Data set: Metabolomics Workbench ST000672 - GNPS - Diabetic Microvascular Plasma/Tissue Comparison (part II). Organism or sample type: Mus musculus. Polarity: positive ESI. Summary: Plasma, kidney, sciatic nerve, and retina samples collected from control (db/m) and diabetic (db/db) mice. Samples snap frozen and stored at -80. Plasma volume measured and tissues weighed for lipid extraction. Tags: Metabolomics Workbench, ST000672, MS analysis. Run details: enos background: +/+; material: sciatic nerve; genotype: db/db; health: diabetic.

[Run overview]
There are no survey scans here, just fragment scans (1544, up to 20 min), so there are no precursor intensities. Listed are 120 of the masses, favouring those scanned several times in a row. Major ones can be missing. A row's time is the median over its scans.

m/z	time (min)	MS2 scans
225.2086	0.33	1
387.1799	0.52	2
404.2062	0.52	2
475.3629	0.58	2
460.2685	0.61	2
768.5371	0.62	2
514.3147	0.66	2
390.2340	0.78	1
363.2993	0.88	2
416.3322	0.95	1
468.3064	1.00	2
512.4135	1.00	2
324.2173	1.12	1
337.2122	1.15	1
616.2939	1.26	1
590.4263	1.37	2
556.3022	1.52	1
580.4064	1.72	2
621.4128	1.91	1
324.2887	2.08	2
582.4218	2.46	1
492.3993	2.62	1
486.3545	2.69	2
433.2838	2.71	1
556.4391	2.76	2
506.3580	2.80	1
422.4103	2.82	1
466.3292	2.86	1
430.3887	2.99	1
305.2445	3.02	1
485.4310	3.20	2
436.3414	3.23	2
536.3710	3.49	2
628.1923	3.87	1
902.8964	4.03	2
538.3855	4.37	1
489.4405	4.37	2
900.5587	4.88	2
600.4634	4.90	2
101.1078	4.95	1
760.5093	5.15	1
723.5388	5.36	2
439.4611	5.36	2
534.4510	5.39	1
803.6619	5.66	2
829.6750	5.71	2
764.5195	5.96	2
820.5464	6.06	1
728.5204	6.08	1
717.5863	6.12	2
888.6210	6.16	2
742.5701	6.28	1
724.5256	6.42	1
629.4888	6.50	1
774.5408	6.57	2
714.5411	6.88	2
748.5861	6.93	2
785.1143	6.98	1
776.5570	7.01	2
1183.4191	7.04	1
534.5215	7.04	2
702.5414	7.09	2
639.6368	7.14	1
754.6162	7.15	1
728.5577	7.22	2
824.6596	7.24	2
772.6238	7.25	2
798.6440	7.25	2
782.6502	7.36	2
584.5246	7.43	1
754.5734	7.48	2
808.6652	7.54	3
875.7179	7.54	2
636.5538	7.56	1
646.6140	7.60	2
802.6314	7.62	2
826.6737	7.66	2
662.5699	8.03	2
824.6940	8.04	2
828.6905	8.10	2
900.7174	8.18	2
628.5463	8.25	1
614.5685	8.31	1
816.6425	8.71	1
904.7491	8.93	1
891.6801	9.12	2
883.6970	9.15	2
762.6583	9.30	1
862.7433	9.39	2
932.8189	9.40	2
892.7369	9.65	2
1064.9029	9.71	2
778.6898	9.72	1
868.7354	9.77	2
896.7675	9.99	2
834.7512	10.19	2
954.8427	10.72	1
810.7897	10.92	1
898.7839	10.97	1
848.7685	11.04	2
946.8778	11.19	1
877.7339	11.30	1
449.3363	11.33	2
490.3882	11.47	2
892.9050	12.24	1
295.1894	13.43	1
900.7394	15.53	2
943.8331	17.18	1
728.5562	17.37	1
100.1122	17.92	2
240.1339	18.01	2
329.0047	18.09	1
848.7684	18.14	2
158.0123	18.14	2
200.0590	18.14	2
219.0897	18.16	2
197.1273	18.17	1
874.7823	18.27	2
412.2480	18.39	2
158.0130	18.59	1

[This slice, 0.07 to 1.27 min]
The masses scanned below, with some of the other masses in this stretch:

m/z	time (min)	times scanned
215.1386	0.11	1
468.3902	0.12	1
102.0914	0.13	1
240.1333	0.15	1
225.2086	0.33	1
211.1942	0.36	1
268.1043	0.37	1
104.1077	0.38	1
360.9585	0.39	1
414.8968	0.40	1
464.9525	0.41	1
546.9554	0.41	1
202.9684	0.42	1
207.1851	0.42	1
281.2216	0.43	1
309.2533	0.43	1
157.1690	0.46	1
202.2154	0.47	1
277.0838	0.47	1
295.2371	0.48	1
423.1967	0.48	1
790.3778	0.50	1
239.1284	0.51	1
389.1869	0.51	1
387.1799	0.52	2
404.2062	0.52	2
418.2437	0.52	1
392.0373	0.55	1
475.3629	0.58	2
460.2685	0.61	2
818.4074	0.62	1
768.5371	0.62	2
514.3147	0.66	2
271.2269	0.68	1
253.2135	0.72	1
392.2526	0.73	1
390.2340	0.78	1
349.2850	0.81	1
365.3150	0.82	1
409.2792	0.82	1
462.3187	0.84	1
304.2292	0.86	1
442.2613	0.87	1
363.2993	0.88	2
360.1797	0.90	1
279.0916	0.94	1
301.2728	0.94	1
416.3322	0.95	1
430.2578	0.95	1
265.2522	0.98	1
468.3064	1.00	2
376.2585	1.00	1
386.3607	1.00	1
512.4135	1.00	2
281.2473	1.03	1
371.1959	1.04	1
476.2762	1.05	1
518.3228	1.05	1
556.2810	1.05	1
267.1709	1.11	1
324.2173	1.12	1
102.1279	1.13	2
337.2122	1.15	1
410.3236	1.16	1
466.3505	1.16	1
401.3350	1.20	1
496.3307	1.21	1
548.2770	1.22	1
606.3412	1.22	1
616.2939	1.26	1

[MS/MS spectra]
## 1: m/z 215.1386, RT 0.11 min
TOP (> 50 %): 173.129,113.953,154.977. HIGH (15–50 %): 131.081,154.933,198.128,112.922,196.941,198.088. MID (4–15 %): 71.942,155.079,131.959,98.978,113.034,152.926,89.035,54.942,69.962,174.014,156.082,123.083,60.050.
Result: Precursor loses C2H2O to 173.129. Small ions: 131.081 C5H11N2O2+, 113.034 C4H5N2O2+. Formula: undetermined. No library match.

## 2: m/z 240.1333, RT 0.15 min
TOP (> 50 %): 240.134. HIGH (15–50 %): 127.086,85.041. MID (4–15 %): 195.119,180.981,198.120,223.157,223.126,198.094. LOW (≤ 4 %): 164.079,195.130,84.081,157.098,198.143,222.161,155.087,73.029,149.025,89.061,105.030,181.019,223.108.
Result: Small ions: 84.081 C5H10N+, 73.029 C3H5O2+. Formula: undetermined. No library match.

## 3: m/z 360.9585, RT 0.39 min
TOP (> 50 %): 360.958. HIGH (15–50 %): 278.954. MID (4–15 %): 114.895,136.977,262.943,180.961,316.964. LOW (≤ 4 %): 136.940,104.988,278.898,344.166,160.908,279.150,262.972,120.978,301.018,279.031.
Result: Likely inorganic or metal-containing ion. Confidence 0.80.

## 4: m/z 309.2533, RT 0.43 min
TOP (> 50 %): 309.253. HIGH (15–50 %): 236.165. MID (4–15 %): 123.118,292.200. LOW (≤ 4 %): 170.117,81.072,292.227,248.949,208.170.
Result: Ion C18H33N2O2+, likely [M+H]+ of C18H32N2O2; structure open. Confidence 0.96.
Annotated peaks: 123.118: C9H15+; 170.117: C9H16NO2+; 208.170: C13H22NO+; 236.165: C14H22NO2+ (loss of C4H11N); 292.227: C18H30NO2+ (loss of NH3); 309.253: C18H33N2O2+ precursor

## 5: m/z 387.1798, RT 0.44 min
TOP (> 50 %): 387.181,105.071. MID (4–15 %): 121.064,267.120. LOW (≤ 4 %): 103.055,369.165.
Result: Ion formula C22H27O6+; adduct and structure open. This scan alone may not settle the call.

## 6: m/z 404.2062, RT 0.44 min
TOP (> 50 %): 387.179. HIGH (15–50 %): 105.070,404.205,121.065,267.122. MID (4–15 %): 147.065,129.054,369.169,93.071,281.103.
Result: Ion C22H30NO6+, likely [M+NH4]+ of C22H26O6; structure open. Confidence 0.99.
Chance of each structure for C22H26O6 [M+NH4]+: Cc1ccc(C2OC3COC(c4ccc(C)cc4)OC3C(C(O)CO)O2)cc1 (0.47); Cc1cccc(C2OC3COC(c4cccc(C)c4)OC3C(C(O)CO)O2)c1 (0.06); Cc1ccccc1C1OC2COC(c3ccccc3C)OC2C(C(O)CO)O1 (0.05); Cc1ccc(C2OCC(C3OC(c4ccc(C)cc4)OC3C(O)CO)O2)cc1 (0.04); none of these (0.38)
Annotated peaks: 93.071: C7H9+; 105.070: C8H9+; 121.065: C8H9O+; 129.054: C6H9O3+; 147.065: C6H11O4+; 267.122: C14H19O5+; 281.103: C14H17O6+; 369.169: C22H25O5+ (loss of H2O + NH3); 387.179: C22H27O6+ (loss of NH3); 404.205: C22H30NO6+ precursor

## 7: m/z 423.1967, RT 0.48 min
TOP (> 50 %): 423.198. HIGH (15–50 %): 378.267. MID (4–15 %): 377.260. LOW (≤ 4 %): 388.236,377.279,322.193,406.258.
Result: Ion formula C20H32NaO8+; adduct and structure open. Another ion of the same compound would help confirm this.

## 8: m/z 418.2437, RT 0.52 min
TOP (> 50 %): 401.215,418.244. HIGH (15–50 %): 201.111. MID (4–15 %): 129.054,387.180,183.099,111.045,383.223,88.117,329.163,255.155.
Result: [M+NH4]+ of C20H32O8; best candidate, uncertain: (AA-BD)2 cylic, O=C1CCCCC(=O)OCCCCOC(=O)CCCCC(=O)OCCCCO1. Confidence 0.68. Class: Carboxylic acids and derivatives.
Chance of each structure for C20H32O8 [M+NH4]+: (AA-BD)2 cylic, O=C1CCCCC(=O)OCCCCOC(=O)CCCCC(=O)OCCCCO1 (0.68); none of these (0.32)
Annotated peaks: 129.054: C6H9O3+; 201.111: C10H17O4+; 401.215: C20H33O8+ (loss of NH3); 418.244: C20H36NO8+ precursor

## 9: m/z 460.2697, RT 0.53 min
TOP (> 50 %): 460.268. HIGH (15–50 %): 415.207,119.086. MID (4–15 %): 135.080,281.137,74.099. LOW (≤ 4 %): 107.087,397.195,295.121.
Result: Small ions: 119.086 C9H11+, 107.087 C8H11+. Formula: undetermined. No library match.

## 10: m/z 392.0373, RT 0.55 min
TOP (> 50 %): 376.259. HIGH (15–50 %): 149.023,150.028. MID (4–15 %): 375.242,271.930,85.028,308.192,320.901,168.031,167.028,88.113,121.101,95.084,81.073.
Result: Small ions: 121.101 C9H13+, 88.113 C5H14N+, 85.028 C4H5O2+. Formula: undetermined. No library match.

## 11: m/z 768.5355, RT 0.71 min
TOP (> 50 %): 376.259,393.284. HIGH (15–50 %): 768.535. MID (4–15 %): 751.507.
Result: Best ion formula, uncertain: C42H70N7O6+. Another ion of the same compound would help confirm this. Confidence 0.51.
Annotated peaks: 376.259: C21H34N3O3+; 751.507: C42H67N6O6+ (loss of NH3); 768.535: C42H70N7O6+ precursor

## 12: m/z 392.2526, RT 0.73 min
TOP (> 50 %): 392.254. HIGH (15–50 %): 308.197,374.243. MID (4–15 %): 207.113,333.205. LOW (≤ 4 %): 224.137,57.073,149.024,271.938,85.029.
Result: Ion C21H34N3O4+, likely [M+H]+ of C21H33N3O4; structure open. Confidence 0.97. Class: Benzene and substituted derivatives.
Chance of each structure for C21H33N3O4 [M+H]+: CC(C)(C)C(=O)Nc1cc(NC(=O)C(C)(C)C)c(O)c(NC(=O)C(C)(C)C)c1 (in silico) (0.04); CC(C)CC(=O)Nc1cc(NC(=O)CC(C)C)c(O)c(NC(=O)CC(C)C)c1 (in silico) (0.04); CCCCC(=O)Nc1cc(NC(=O)CCCC)c(O)c(NC(=O)CCCC)c1 (in silico) (0.03); none of these (0.89)
Annotated peaks: 85.029: C4H5O2+; 149.024: C8H5O3+; 207.113: C11H15N2O2+; 308.197: C16H26N3O3+ (loss of C5H8O); 374.243: C21H32N3O3+ (loss of H2O); 392.254: C21H34N3O4+ precursor

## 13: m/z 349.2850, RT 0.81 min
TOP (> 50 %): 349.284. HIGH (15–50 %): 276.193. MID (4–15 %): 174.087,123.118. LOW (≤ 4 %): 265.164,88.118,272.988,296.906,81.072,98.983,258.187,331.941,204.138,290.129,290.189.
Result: Ion formula C21H37N2O2+; adduct and structure open. This scan alone may not settle the call.

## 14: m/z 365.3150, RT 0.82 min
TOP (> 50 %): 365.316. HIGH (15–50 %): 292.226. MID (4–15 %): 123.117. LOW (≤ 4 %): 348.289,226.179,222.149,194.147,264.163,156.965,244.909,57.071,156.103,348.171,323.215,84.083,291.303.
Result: Ion C22H41N2O2+, likely [M+H]+ of C22H40N2O2; structure open. Confidence 0.94.
Chance of each structure for C22H40N2O2 [M+H]+: CCC(C)(CC)C1C(=O)N(C2CC(C)(C)NC(C)(C)C2)C(=O)C1C(C)C (0.06); CCCCCCCCCC1CC(=O)N(C2CC(C)(C)NC(C)(C)C2)C1=O (in silico) (0.04); none of these (0.90)
Annotated peaks: 57.071: C4H9+; 123.117: C9H15+; 222.149: C13H20NO2+; 226.179: C13H24NO2+; 291.303: C21H39+ (loss of CH2N2O2); 292.226: C18H30NO2+ (loss of C4H11N); 348.289: C22H38NO2+ (loss of NH3); 365.316: C22H41N2O2+ precursor

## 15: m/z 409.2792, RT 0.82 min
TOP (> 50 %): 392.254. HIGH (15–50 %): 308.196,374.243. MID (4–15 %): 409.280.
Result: Comes out with scan 14, and together they fit one molecule, C22H40N2O2, as [M+H]+ there and [M+2Na-H]+ here. From this scan alone: Best ion formula, uncertain: C21H37N4O4+. Confidence 0.89.
Annotated peaks: 308.196: C16H26N3O3+; 374.243: C21H32N3O3+ (loss of H2O + NH3); 392.254: C21H34N3O4+ (loss of NH3); 409.280: C21H37N4O4+ precursor

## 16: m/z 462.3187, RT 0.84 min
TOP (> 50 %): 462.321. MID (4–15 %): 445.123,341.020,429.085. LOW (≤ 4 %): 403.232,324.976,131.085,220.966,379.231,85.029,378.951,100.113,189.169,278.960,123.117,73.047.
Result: Small ions: 131.085 C10H11+, 100.113 C6H14N+, 85.029 C4H5O2+. Formula: undetermined. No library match.

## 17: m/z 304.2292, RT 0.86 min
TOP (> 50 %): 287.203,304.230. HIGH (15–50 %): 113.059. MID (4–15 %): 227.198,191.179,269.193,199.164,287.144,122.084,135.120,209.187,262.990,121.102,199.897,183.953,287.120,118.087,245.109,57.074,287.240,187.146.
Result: Precursor loses NH3 to 287.203, H2O + NH3 to 269.193. Small ions: 121.102 C9H13+. Ranked ion formulas (unconfirmed): C16H34NO2S+ 0.34. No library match.

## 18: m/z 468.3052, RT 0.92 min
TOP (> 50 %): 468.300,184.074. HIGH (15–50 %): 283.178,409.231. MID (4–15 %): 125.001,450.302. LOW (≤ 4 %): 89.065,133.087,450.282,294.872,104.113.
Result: Precursor loses C3H9N to 409.231. Small ions: 133.087 C6H13O3+. Formula: undetermined. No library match.

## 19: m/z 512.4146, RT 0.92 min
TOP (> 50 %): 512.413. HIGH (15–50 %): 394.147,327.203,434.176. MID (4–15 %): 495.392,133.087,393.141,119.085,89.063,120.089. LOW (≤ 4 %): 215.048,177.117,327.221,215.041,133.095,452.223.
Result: Ion C26H58NO8+, likely [M+NH4]+ of C26H54O8; structure open.

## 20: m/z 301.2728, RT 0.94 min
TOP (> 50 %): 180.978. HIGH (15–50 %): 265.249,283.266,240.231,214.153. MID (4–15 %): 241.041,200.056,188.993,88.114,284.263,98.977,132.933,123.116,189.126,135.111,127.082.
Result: Ion C18H37O3+, likely [M+H]+ of C18H36O3; structure open.

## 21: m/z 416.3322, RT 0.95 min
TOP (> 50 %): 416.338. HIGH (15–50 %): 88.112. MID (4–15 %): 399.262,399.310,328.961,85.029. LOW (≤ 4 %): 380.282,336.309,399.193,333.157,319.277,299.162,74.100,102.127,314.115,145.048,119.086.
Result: Small ions: 102.127 C6H16N+, 88.112 C5H14N+, 85.029 C4H5O2+. Formula: undetermined. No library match.

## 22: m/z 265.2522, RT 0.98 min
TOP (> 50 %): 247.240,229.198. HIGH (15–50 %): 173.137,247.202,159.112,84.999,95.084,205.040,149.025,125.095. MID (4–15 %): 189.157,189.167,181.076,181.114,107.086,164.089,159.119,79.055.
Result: Small ions: 107.086 C8H11+, 79.055 C6H7+. Formula: undetermined. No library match.

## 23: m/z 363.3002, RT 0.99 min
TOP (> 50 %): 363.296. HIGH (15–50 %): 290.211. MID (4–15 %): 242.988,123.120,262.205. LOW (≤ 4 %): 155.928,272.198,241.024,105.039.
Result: Ranked ion formulas (unconfirmed): C22H39N2O2+ 0.29. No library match.

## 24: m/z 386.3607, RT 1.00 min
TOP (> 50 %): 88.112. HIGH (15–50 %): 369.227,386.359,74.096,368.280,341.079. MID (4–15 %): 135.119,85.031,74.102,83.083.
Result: Best ion formula, uncertain: C23H48NO3+. Confidence 0.72.
Chance of each structure for C23H44O3 [M+NH4]+: 12-(decoxymethoxy)dodec-11-enal, CCCCCCCCCCOCOC=CCCCCCCCCCC=O (0.09); 13-(nonoxymethoxy)tridec-12-enal, CCCCCCCCCOCOC=CCCCCCCCCCCC=O (0.04); none of these (0.87)
Annotated peaks: 74.096: C4H12N+; 88.112: C5H14N+; 386.359: C23H48NO3+ precursor

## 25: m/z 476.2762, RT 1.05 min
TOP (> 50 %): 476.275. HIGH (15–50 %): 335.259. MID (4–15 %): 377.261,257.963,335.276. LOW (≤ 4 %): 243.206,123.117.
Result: lysophosphatidylethanolamine; LPE 18:3; C23H42NO7P; [M+H]+. The chain is known only by its carbons and double bonds.
Annotated peaks: 123.117: C9H15+; 335.259: C21H35O3+; 476.275: C23H43NO7P+ precursor

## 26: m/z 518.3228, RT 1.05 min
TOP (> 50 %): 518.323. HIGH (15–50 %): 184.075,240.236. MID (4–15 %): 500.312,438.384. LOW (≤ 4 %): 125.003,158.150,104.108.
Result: lysophosphatidylcholine; LPC 18:3; C26H48NO7P; [M+H]+. Double-bond position and branching are not determined.
Annotated peaks: 184.075: C12H10NO+; 500.312: C26H47NO6P+ (loss of H2O); 518.323: C26H49NO7P+ precursor

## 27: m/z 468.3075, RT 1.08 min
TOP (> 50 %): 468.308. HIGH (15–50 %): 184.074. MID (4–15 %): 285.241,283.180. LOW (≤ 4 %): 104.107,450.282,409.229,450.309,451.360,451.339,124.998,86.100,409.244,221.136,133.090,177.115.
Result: LPC 14:0, C22H46NO7P, [M+H]+; lysophosphatidylcholine by its class-specific fragments. The spectrum gives chain length, not branching or attachment site.
Annotated peaks: 104.107: C5H14NO+; 184.074: C5H15NO4P+; 285.241: C17H33O3+; 468.308: C22H47NO7P+ precursor

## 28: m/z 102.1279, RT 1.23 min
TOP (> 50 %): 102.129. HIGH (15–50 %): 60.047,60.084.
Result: Best ion formula, uncertain: C6H16N+. May be an in-source fragment.

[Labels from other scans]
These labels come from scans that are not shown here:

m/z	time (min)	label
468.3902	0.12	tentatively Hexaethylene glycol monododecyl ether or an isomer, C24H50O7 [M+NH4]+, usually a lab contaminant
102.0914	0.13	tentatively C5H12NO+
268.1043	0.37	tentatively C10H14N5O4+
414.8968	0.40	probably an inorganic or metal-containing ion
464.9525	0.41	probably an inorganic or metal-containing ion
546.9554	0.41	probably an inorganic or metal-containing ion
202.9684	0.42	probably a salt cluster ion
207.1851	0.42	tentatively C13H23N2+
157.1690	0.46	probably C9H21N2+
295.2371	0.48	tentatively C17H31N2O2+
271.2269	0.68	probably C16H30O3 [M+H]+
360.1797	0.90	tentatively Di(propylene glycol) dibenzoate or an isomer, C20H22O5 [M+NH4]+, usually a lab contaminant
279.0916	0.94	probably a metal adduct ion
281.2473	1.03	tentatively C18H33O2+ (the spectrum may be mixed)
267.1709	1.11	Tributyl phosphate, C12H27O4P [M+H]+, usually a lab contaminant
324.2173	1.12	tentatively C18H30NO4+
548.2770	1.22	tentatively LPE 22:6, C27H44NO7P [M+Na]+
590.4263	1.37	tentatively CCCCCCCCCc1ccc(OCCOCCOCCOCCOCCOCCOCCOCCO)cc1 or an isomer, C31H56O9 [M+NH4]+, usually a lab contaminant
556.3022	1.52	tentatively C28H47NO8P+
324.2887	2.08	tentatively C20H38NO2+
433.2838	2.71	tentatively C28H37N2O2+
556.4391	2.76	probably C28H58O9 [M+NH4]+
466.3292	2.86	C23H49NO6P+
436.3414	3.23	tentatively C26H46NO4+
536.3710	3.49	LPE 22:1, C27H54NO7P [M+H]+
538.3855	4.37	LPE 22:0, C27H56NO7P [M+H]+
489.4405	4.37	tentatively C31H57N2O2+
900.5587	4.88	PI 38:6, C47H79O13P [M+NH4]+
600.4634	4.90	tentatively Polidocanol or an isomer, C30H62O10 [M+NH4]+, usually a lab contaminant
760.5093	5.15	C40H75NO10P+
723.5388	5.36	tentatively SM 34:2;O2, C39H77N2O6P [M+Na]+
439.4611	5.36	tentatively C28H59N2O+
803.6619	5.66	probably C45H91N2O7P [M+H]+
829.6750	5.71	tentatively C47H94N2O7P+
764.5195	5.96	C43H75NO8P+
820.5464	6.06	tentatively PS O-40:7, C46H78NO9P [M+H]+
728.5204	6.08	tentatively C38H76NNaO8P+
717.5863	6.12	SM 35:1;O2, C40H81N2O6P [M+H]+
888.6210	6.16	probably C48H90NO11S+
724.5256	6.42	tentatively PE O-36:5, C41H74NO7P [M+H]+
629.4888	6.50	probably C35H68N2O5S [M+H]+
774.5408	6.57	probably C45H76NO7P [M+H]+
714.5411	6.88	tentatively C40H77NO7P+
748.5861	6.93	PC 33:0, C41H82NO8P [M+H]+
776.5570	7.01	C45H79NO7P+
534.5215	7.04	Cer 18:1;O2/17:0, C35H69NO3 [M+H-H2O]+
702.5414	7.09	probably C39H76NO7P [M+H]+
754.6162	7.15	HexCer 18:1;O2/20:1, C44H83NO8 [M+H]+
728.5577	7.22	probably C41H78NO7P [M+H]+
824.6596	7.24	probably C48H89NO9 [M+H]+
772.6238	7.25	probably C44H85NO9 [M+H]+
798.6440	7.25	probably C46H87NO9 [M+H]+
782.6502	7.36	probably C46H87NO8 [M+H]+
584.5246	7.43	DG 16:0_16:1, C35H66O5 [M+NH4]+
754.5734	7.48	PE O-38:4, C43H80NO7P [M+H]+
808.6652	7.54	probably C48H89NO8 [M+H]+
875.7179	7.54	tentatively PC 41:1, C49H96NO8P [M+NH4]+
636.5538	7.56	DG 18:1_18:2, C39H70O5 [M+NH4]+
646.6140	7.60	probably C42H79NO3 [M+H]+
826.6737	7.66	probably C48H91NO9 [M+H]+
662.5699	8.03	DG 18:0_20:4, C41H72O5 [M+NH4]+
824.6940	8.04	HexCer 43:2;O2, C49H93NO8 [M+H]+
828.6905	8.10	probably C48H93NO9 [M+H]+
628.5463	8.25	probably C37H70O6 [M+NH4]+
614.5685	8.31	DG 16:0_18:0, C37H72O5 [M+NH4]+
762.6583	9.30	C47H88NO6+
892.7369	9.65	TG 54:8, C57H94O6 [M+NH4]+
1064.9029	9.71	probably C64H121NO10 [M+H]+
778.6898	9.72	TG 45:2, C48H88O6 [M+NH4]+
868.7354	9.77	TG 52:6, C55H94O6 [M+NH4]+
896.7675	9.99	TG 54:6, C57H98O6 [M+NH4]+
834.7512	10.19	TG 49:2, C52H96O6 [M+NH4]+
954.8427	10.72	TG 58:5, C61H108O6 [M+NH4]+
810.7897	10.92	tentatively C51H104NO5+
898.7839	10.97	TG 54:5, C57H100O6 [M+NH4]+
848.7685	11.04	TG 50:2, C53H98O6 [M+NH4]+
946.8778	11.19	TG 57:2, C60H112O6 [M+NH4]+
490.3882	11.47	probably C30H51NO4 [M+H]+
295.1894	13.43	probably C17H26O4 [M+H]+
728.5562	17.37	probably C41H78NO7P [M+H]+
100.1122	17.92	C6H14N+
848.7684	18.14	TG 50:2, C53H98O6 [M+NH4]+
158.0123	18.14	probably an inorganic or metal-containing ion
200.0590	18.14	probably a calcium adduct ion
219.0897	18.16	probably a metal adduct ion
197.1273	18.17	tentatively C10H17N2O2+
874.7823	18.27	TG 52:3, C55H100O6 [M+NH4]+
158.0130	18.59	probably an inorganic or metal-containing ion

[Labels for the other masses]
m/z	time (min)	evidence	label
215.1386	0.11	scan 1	unknown
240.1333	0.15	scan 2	unknown
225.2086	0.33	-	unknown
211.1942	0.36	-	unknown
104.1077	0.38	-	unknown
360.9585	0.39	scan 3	probably an inorganic or metal-containing ion
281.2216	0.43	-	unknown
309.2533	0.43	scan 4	probably C18H32N2O2 [M+H]+
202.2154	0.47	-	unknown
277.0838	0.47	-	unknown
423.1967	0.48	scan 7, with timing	probably [M+Na]+ of the molecule that gives 418.2437 (tentatively (AA-BD)2 cylic), usually a lab contaminant
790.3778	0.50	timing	probably [2M+NH4]+ of the molecule that gives 404.2062 (C22H26O6)
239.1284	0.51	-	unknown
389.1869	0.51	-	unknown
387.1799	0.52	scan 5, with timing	probably [M+H]+ of the molecule that gives 404.2062 (C22H26O6)
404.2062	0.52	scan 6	probably C22H26O6 [M+NH4]+
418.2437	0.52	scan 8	tentatively (AA-BD)2 cylic, C20H32O8 [M+NH4]+, usually a lab contaminant
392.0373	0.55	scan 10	unknown
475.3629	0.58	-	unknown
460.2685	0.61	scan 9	unknown
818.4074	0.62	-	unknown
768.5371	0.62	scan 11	tentatively C42H70N7O6+
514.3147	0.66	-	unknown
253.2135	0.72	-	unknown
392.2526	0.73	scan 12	probably C21H33N3O4 [M+H]+
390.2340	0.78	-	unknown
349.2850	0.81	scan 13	probably C21H37N2O2+
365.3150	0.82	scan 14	probably C22H40N2O2 [M+H]+
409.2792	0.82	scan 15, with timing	tentatively C21H37N4O4+, though it may just be [M+2Na-H]+ of the molecule that gives 365.3150 (C22H40N2O2)
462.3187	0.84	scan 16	unknown
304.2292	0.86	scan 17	unknown
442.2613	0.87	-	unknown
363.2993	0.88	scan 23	unknown
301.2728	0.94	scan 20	probably C18H36O3 [M+H]+
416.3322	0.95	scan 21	unknown
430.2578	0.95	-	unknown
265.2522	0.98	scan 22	unknown
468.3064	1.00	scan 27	LPC 14:0, C22H46NO7P [M+H]+
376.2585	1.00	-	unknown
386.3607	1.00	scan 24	tentatively C23H48NO3+
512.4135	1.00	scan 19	probably C26H54O8 [M+NH4]+
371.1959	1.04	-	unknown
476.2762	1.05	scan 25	LPE 18:3, C23H42NO7P [M+H]+
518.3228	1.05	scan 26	LPC 18:3, C26H48NO7P [M+H]+
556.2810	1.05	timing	probably [M+K]+ of the molecule that gives 518.3228 (LPC 18:3)
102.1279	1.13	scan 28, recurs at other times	tentatively C6H16N+ (perhaps background, or a peak's tail)
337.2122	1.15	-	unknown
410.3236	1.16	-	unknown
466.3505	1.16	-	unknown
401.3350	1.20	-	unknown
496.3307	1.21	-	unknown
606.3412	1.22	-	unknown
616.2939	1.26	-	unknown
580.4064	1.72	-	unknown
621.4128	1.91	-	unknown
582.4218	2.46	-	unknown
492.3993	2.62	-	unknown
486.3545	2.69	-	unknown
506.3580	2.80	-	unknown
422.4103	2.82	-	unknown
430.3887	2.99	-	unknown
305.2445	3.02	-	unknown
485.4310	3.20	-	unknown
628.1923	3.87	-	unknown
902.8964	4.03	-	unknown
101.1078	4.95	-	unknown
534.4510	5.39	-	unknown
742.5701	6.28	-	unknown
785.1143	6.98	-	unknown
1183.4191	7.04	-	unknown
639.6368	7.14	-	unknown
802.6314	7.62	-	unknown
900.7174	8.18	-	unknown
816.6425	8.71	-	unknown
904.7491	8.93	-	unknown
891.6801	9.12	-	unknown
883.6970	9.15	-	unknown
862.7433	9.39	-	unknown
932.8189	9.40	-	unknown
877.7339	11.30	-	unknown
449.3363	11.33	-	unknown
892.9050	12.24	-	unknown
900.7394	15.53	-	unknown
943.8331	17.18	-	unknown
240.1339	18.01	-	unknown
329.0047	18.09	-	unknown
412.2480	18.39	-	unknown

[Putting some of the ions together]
- At 0.52 min, 3 masses probably come from one molecule, C22H26O6: 404.2062 [M+NH4]+, 387.1799 [M+H]+ and 790.3778 [2M+NH4]+.
- At 0.52 min, 2 masses probably come from one molecule, tentatively (AA-BD)2 cylic (C20H32O8), usually a lab contaminant: 418.2437 [M+NH4]+ and 423.1967 [M+Na]+.
- At 1.05 min, 2 masses probably come from one molecule, LPC 18:3 (C26H48NO7P): 518.3228 [M+H]+ and 556.2810 [M+K]+.